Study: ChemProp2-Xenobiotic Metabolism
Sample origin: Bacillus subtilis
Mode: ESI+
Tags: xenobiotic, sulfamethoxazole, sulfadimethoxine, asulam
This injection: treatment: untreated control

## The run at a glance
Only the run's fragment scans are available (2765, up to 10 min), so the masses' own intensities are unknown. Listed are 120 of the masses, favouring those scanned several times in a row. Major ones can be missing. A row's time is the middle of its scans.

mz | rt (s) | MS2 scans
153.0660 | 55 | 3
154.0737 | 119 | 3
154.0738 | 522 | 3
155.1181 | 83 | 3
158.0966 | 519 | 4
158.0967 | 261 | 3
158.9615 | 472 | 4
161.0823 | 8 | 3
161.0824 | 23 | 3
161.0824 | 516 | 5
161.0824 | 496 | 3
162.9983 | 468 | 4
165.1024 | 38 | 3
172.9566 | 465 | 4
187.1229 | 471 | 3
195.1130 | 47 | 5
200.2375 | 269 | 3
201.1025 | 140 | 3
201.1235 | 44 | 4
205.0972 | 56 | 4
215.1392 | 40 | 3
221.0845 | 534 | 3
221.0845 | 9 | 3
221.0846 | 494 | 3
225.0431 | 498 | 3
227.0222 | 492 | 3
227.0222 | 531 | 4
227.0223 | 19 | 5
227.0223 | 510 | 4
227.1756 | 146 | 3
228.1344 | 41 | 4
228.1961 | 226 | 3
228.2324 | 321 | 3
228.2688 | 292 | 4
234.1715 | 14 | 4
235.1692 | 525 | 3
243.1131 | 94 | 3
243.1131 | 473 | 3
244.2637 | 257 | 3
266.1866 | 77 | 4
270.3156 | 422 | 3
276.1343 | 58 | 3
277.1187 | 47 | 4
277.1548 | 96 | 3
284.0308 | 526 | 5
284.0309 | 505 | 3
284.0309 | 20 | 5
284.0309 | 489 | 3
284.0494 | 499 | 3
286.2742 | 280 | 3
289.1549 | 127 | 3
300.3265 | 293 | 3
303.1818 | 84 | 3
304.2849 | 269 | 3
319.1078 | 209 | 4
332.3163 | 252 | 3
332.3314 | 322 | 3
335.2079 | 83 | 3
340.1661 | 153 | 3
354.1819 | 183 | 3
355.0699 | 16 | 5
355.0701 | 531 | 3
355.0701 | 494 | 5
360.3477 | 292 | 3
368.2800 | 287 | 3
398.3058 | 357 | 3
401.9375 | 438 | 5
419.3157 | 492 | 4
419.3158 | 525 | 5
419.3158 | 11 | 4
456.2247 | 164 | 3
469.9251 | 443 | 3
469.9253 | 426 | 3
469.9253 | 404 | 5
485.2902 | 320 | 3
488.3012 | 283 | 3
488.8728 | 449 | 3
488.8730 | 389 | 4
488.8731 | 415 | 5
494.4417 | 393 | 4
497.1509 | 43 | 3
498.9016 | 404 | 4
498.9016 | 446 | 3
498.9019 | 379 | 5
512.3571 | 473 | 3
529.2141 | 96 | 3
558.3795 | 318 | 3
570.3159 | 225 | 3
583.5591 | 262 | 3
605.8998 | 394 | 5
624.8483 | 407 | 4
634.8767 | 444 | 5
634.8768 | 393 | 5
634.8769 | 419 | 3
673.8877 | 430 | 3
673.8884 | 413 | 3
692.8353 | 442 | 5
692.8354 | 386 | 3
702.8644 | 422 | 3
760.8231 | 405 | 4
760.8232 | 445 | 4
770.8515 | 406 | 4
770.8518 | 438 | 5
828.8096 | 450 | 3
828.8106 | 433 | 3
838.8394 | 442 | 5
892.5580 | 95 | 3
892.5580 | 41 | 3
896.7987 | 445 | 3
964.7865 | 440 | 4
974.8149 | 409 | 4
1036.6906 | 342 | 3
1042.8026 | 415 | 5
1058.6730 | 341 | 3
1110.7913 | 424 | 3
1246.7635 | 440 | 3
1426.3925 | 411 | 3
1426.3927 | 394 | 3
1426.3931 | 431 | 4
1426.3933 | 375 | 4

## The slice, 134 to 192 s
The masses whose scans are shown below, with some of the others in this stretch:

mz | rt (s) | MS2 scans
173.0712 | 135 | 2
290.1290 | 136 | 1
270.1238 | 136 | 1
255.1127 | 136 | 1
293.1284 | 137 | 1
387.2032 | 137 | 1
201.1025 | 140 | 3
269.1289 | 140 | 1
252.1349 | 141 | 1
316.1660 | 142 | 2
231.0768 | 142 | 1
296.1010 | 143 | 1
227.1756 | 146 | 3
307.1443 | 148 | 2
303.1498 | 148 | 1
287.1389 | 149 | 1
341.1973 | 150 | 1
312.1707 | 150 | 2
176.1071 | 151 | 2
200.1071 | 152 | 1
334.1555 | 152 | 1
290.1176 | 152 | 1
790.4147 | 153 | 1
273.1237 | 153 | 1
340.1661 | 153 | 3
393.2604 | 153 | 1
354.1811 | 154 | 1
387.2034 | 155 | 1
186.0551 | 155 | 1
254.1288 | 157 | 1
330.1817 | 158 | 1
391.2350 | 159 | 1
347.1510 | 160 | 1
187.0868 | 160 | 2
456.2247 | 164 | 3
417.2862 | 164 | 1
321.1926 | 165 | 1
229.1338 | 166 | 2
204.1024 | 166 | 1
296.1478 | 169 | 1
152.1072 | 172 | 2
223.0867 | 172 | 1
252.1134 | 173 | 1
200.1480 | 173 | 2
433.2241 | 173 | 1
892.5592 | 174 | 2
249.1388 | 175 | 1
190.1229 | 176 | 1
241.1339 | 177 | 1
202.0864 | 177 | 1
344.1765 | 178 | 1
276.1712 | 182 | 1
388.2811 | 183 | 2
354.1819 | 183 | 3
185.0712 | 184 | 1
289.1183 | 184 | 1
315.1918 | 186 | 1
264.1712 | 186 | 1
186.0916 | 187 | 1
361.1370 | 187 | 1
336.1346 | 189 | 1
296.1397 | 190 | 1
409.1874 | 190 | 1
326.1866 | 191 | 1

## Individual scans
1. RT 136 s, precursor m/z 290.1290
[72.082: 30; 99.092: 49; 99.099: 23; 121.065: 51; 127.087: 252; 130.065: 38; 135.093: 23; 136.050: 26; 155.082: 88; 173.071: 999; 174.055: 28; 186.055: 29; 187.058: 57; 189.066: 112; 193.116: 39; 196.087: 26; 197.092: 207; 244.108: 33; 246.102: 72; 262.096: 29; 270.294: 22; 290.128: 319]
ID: Tentative composition C18H16N3O+.
Fragment ions:
  121.065: C8H9O+
  173.071: C10H9N2O+
  246.102: C16H12N3+ (loss of C2H4O)
  290.128: precursor

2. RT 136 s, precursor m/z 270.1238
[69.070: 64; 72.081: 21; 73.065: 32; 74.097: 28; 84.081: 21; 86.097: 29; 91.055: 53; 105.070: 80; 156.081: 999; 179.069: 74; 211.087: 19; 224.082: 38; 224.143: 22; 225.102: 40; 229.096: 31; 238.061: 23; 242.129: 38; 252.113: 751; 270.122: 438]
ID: The ion is C15H16N3O2+.
Fragment ions:
  69.070: C5H9+
  91.055: C7H7+
  105.070: C8H9+
  156.081: C11H10N+
  225.102: C14H13N2O+ (loss of CH3NO)
  252.113: C15H14N3O+ (loss of H2O)
  270.122: precursor

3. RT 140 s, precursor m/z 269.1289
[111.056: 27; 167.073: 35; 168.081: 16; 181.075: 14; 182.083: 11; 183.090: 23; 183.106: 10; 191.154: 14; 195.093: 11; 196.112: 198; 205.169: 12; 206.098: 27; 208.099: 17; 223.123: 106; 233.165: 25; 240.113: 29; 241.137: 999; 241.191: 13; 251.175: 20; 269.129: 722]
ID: Tentative composition C16H17N2O2+. This ion alone may not settle the call.

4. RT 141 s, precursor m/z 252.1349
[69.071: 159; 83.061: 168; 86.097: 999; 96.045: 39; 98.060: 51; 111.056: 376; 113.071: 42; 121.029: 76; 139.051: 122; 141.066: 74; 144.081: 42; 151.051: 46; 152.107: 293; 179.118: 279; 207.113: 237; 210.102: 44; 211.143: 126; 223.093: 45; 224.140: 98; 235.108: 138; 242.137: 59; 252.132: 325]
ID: Likely formula C12H17N3O3 ([M+H]+, ion C12H18N3O3+).
Fragment ions:
  69.071: C5H9+
  83.061: C4H7N2+
  86.097: C5H12N+
  98.060: C5H8NO+
  111.056: C5H7N2O+
  113.071: C5H9N2O+
  121.029: C7H5O2+
  139.051: C6H7N2O2+
  141.066: C6H9N2O2+
  144.081: C10H10N+
  151.051: C7H7N2O2+
  152.107: C9H14NO+
  179.118: C10H15N2O+ (loss of C2H3NO2)
  207.113: C11H15N2O2+ (loss of CH3NO)
  224.140: C11H18N3O2+ (loss of CO)
  235.108: C12H15N2O3+ (loss of NH3)

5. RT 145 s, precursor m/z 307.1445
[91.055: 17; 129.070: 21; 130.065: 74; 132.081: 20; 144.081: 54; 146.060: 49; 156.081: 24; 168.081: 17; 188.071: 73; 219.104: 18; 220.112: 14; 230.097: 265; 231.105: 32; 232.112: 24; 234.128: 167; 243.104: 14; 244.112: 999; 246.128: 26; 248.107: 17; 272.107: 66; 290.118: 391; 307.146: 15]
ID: [M+H]+ of C19H18N2O2, probably O=C(O)C1Cc2c([nH]c3ccccc23)C(Cc2ccccc2)N1.
Fragment ions:
  130.065: C9H8N+ indolylmethyl (quinolinium)
  144.081: C10H10N+
  146.060: C9H8NO+
  188.071: C11H10NO2+
  230.097: C17H12N+ (loss of C2H7NO2)
  234.128: C17H16N+ (loss of C2H3NO2)
  244.112: C18H14N+ (loss of CH5NO2)
  272.107: C19H14NO+ (loss of H2O + NH3)
  290.118: C19H16NO2+ (loss of NH3)
  307.146: precursor
Possible structures for C19H18N2O2 [M+H]+ (probability):
  O=C(O)C1Cc2c([nH]c3ccccc23)C(Cc2ccccc2)N1: 70%
  not listed: 30%

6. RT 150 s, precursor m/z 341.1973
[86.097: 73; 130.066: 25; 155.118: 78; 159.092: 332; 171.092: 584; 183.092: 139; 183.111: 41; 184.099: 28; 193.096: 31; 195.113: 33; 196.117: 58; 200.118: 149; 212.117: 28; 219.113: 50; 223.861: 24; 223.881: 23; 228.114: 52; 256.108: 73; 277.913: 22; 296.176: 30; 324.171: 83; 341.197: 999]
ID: Likely formula C19H24N4O2 ([M+H]+, ion C19H25N4O2+).
Fragment ions:
  86.097: C5H12N+
  130.066: C9H8N+
  155.118: C8H15N2O+
  159.092: C10H11N2+
  171.092: C11H11N2+
  183.092: C12H11N2+
  195.113: C10H15N2O2+
  200.118: C12H14N3+
  219.113: C12H15N2O2+
  228.114: C13H14N3O+
  256.108: C14H14N3O2+ (loss of C5H11N)
  296.176: C18H22N3O+ (loss of CH3NO)
  324.171: C19H22N3O2+ (loss of NH3)
  341.197: precursor

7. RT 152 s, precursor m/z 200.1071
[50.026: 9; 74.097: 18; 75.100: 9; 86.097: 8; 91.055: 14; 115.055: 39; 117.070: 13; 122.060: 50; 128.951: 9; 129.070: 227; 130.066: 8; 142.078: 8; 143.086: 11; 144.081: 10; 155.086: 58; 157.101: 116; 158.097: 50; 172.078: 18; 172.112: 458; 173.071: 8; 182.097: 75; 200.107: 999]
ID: The ion is C13H14NO+.
Fragment ions:
  115.055: C9H7+ (loss of C4H7NO)
  122.060: C7H8NO+ (loss of C6H6)
  129.070: C10H9+ (loss of C3H5NO)
  155.086: C12H11+ (loss of CH3NO)
  157.101: C12H13+ (loss of HNCO)
  158.097: C11H12N+ (loss of C2H2O)
  172.112: C12H14N+ (loss of CO)
  182.097: C13H12N+ (loss of H2O)
  200.107: precursor
Possible structures for C13H13NO [M+H]+ (probability):
  1-(1-isocyanatocyclopropyl)-2,3-dihydro-1H-indene, O=C=NC1(C2CCc3ccccc32)CC1: 7%
  2-(1-isocyanatocyclopropyl)-2,3-dihydro-1H-indene, O=C=NC1(C2Cc3ccccc3C2)CC1: 5%
  not listed: 88%

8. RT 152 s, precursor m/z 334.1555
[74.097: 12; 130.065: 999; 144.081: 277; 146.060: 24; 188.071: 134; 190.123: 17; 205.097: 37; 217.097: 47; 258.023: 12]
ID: C20H19N3O2, [M+H]+, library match (level 2). SMILES O=C(O)C(Cc1c[nH]c2ccccc12)NCc1c[nH]c2ccccc12.
Fragment ions:
  130.065: C9H8N+ indolylmethyl (quinolinium)
  144.081: C10H10N+
  146.060: C9H8NO+
  188.071: C11H10NO2+ (*C(Cc1c[nH]c2ccccc12)C(=O)O)
  205.097: C11H13N2O2+
  217.097: C12H13N2O2+

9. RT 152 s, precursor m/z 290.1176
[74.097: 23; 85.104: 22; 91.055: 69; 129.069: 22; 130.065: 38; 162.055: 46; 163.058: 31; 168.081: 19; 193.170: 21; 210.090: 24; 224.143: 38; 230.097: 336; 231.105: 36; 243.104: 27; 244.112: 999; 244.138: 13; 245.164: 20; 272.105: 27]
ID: Appears at about the same time as scan 5, and the two masses fit one molecule, C19H18N2O2, as [M+H]+ there and [M+H-NH3]+ here. That would make the ion C19H16NO2+.
Fragment ions:
  91.055: C7H7+
  162.055: C9H8NO2+
  230.097: C17H12N+ (loss of C2H4O2)
  244.112: C18H14N+ (loss of CH2O2)

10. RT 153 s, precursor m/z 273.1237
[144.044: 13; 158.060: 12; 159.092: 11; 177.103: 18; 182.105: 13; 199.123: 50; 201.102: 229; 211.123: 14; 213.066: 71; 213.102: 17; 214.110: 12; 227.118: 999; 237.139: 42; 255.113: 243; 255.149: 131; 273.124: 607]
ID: Likely formula C15H16N2O3 ([M+H]+, ion C15H17N2O3+).
Fragment ions:
  199.123: C13H15N2+ (loss of C2H2O3)
  201.102: C12H13N2O+ (loss of C3H4O2)
  213.066: C12H9N2O2+ (loss of C3H8O)
  227.118: C14H15N2O+ (loss of CH2O2)
  255.113: C15H15N2O2+ (loss of H2O)
  273.124: precursor

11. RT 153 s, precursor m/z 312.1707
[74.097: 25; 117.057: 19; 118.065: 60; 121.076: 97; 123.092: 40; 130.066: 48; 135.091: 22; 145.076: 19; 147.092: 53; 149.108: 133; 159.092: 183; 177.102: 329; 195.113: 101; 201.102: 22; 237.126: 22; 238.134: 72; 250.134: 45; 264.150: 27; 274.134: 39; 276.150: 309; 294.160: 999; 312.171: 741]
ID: The ion is C18H22N3O2+.
Fragment ions:
  118.065: C8H8N+
  121.076: C7H9N2+
  123.092: C7H11N2+
  130.066: C9H8N+
  147.092: C9H11N2+
  149.108: C9H13N2+
  159.092: C10H11N2+
  177.102: C10H13N2O+
  195.113: C10H15N2O2+
  238.134: C15H16N3+ (loss of C3H6O2)
  250.134: C16H16N3+ (loss of C2H6O2)
  276.150: C18H18N3+ (loss of 2 H2O)
  294.160: C18H20N3O+ (loss of H2O)
  312.171: precursor

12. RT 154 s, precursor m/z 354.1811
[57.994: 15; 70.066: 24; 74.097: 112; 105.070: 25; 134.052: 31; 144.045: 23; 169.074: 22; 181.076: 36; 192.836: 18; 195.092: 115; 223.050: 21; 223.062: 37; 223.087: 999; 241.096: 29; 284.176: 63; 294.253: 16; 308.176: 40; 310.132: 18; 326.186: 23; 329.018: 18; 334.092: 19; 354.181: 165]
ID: Likely formula C20H23N3O3 ([M+H]+, ion C20H24N3O3+). Likely class: Harmala alkaloids.
Fragment ions:
  74.097: C4H12N+
  195.092: C13H11N2+
  223.087: C14H11N2O+
  284.176: C17H22N3O+ (loss of C3H2O2)
  308.176: C19H22N3O+ (loss of CH2O2)
  354.181: precursor
Possible structures for C20H23N3O3 [M+H]+ (probability):
  CC(C)CC(NC(=O)CCc1nccc2c1[nH]c1ccccc12)C(=O)O (in silico): 14%
  CCC(C)C(NC(=O)CCc1nccc2c1[nH]c1ccccc12)C(=O)O (in silico): 7%
  not listed: 79%

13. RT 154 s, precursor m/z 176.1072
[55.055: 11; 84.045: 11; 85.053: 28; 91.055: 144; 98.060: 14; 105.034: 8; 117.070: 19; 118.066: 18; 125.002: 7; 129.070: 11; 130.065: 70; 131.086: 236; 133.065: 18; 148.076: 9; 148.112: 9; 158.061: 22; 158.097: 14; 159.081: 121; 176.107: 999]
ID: The ion is C11H14NO+.
Fragment ions:
  55.055: C4H7+
  84.045: C4H6NO+ (loss of C7H8)
  91.055: C7H7+ (loss of C4H7NO)
  98.060: C5H8NO+ (loss of C6H6)
  117.070: C9H9+ (loss of C2H5NO)
  118.066: C8H8N+ (loss of C3H6O)
  129.070: C10H9+ (loss of CH5NO)
  130.065: C9H8N+ (loss of C2H6O)
  131.086: C10H11+ (loss of CH3NO)
  133.065: C9H9O+ (loss of C2H5N)
  158.097: C11H12N+ (loss of H2O)
  159.081: C11H11O+ (loss of NH3)
  176.107: precursor

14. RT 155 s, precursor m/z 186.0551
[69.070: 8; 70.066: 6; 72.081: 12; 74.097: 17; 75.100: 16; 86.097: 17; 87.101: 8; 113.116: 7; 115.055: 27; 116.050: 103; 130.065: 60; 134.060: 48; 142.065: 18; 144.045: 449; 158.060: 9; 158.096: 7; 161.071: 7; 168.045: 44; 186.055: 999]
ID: The ion is C11H8NO2+.
Fragment ions:
  115.055: C9H7+ (loss of C2HNO2)
  116.050: C8H6N+ (loss of C3H2O2)
  130.065: C9H8N+ (loss of C2O2)
  144.045: C9H6NO+ (loss of C2H2O)
  168.045: C11H6NO+ (loss of H2O)
  186.055: precursor

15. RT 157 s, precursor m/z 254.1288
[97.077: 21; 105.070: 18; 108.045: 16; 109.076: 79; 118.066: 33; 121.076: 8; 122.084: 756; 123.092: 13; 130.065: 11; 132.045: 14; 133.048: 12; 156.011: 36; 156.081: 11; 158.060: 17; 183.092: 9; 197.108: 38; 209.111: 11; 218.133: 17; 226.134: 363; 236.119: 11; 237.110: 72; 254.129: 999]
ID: Tentative composition C15H16N3O+.
Fragment ions:
  109.076: C6H9N2+
  118.066: C8H8N+
  122.084: C7H10N2+•
  197.108: C13H13N2+ (loss of C2H3NO)
  226.134: C14H16N3+ (loss of CO)
  254.129: precursor

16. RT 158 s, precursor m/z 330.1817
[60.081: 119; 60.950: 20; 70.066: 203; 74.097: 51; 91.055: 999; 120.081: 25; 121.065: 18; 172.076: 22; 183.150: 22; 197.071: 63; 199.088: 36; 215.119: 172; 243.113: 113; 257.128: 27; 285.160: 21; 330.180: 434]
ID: Tentative composition C18H24N3O3+.
Fragment ions:
  60.081: C3H10N+
  70.066: C4H8N+
  74.097: C4H12N+
  91.055: C7H7+
  197.071: C12H9N2O+
  215.119: C13H15N2O+
  243.113: C14H15N2O2+ (loss of C4H9NO)
  330.180: precursor

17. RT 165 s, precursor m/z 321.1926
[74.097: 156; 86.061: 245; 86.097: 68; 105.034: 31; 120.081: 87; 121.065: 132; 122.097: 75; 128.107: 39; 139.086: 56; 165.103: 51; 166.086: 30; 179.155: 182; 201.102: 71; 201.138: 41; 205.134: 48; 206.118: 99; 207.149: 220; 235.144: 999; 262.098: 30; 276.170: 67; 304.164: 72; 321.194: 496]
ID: Formula C16H24N4O3 ([M+H]+), rings plus double bonds: 7. No structure assigned.
Fragment ions:
  74.097: C4H12N+
  86.061: C4H8NO+
  86.097: C5H12N+
  120.081: C8H10N+
  121.065: C8H9O+
  122.097: C8H12N+
  139.086: C7H11N2O+
  165.103: C9H13N2O+
  179.155: C11H19N2+
  201.102: C12H13N2O+
  201.138: C13H17N2+
  205.134: C12H17N2O+
  206.118: C12H16NO2+
  207.149: C12H19N2O+
  235.144: C13H19N2O2+ (loss of C3H6N2O)
  321.194: precursor

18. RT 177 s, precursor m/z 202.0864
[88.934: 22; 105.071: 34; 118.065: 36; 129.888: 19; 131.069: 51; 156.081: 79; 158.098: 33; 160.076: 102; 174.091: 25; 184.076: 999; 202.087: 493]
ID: Formula C12H11NO2 ([M+H]+), rings plus double bonds: 8. No structure assigned.
Fragment ions:
  156.081: C11H10N+ (loss of CH2O2)
  160.076: C10H10NO+ (loss of C2H2O)
  184.076: C12H10NO+ (loss of H2O)
  202.087: precursor

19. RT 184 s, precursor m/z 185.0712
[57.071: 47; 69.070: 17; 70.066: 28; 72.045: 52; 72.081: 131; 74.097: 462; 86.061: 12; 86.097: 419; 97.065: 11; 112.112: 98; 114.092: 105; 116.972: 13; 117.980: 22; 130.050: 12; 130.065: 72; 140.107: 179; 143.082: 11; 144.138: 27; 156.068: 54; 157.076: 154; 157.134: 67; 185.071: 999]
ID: Precursor loses CO to 157.076. Small ions: 157.076 C10H9N2+, 130.065 C9H8N+, 72.081 C4H10N+.

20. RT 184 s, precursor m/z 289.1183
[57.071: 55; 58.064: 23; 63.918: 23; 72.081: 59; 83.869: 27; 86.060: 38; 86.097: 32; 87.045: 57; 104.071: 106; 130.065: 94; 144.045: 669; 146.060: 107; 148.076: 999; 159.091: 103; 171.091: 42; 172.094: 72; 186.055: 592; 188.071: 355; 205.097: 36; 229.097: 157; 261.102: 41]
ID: Likely formula C15H16N2O4 ([M+H]+, ion C15H17N2O4+).
Fragment ions:
  57.071: C4H9+
  72.081: C4H10N+
  87.045: C4H7O2+
  104.071: C4H10NO2+
  130.065: C9H8N+
  144.045: C9H6NO+
  146.060: C9H8NO+
  148.076: C9H10NO+
  159.091: C10H11N2+
  186.055: C11H8NO2+
  188.071: C11H10NO2+
  229.097: C13H13N2O2+ (loss of C2H4O2)

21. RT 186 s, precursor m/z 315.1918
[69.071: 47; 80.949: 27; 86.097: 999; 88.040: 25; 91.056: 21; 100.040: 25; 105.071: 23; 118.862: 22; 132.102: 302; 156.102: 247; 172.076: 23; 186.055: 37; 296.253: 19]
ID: Likely formula C15H26N2O5 ([M+H]+, ion C15H27N2O5+). Likely class: Carboxylic acids and derivatives.
Fragment ions:
  69.071: C5H9+
  86.097: C5H12N+
  132.102: C6H14NO2+
  156.102: C8H14NO2+

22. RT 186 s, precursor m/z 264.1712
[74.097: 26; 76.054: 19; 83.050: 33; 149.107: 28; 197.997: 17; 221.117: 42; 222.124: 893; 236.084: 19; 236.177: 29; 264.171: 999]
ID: The ion is C14H22N3O2+.
Fragment ions:
  222.124: C11H16N3O2+ (loss of C3H6)
  264.171: precursor

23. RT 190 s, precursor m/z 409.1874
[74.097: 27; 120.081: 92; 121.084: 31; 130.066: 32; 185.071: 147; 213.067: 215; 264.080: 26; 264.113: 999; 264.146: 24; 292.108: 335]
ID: Likely formula C22H24N4O4 ([M+H]+, ion C22H25N4O4+). Likely class: Carboxylic acids and derivatives.
Fragment ions:
  120.081: C8H10N+
  185.071: C11H9N2O+
  213.067: C12H9N2O2+
  264.113: C16H14N3O+
  292.108: C17H14N3O2+

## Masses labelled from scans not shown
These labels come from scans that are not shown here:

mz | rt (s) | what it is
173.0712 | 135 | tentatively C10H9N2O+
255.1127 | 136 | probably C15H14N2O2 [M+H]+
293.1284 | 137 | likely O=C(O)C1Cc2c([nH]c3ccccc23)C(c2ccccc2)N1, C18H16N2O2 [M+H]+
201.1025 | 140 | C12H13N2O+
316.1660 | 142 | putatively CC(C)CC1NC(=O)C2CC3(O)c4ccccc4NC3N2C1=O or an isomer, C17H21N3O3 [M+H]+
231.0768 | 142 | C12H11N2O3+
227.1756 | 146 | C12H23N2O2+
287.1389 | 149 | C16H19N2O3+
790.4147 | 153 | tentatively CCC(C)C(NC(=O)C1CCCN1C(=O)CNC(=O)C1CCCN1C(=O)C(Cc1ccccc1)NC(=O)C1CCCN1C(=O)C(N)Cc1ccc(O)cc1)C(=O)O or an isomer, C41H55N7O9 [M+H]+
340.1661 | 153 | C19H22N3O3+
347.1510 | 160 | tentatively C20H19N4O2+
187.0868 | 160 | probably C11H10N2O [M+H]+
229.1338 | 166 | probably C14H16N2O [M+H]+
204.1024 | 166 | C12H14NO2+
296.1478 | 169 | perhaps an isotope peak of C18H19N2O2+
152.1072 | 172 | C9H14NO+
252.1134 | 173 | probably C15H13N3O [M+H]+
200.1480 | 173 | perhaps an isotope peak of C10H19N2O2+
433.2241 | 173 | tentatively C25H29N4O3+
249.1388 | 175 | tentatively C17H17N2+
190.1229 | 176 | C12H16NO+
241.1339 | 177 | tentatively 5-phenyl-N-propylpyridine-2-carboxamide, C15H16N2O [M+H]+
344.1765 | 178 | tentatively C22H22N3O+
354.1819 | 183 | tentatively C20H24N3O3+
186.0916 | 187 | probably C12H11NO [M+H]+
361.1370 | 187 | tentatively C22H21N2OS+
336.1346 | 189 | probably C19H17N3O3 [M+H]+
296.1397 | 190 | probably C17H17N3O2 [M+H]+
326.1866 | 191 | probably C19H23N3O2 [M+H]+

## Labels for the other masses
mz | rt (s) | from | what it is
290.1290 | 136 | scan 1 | tentatively C18H16N3O+
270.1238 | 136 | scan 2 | C15H16N3O2+
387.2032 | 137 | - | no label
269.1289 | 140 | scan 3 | tentatively C16H17N2O2+
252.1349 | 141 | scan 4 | probably C12H17N3O3 [M+H]+
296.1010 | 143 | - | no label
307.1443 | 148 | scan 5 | likely O=C(O)C1Cc2c([nH]c3ccccc23)C(Cc2ccccc2)N1, C19H18N2O2 [M+H]+
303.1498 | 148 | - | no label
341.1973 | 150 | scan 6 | probably C19H24N4O2 [M+H]+
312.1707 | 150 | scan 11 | C18H22N3O2+
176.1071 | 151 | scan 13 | C11H14NO+
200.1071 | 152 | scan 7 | C13H14NO+
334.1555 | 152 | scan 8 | putatively O=C(O)C(Cc1c[nH]c2ccccc12)NCc1c[nH]c2ccccc12, C20H19N3O2 [M+H]+
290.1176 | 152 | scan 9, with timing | probably [M+H-NH3]+ of the molecule that gives 307.1443 (likely O=C(O)C1Cc2c([nH]c3ccccc23)C(Cc2ccccc2)N1)
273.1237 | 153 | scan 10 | probably C15H16N2O3 [M+H]+
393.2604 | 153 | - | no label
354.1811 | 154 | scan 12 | probably C20H23N3O3 [M+H]+
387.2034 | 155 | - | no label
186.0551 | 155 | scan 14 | C11H8NO2+
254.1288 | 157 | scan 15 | tentatively C15H16N3O+
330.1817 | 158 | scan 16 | tentatively C18H24N3O3+
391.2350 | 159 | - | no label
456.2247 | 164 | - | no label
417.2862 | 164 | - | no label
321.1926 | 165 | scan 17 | probably C16H24N4O3 [M+H]+
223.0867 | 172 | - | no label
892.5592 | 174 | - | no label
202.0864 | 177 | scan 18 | probably C12H11NO2 [M+H]+
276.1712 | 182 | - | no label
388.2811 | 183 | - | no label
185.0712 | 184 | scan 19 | no label
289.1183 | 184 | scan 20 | probably C15H16N2O4 [M+H]+
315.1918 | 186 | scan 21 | probably C15H26N2O5 [M+H]+
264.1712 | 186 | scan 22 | C14H22N3O2+
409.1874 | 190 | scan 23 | probably C22H24N4O4 [M+H]+

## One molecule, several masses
- At 148 s, 2 masses probably come from one molecule, likely O=C(O)C1Cc2c([nH]c3ccccc23)C(Cc2ccccc2)N1 (C19H18N2O2): 307.1443 [M+H]+ and 290.1176 [M+H-NH3]+.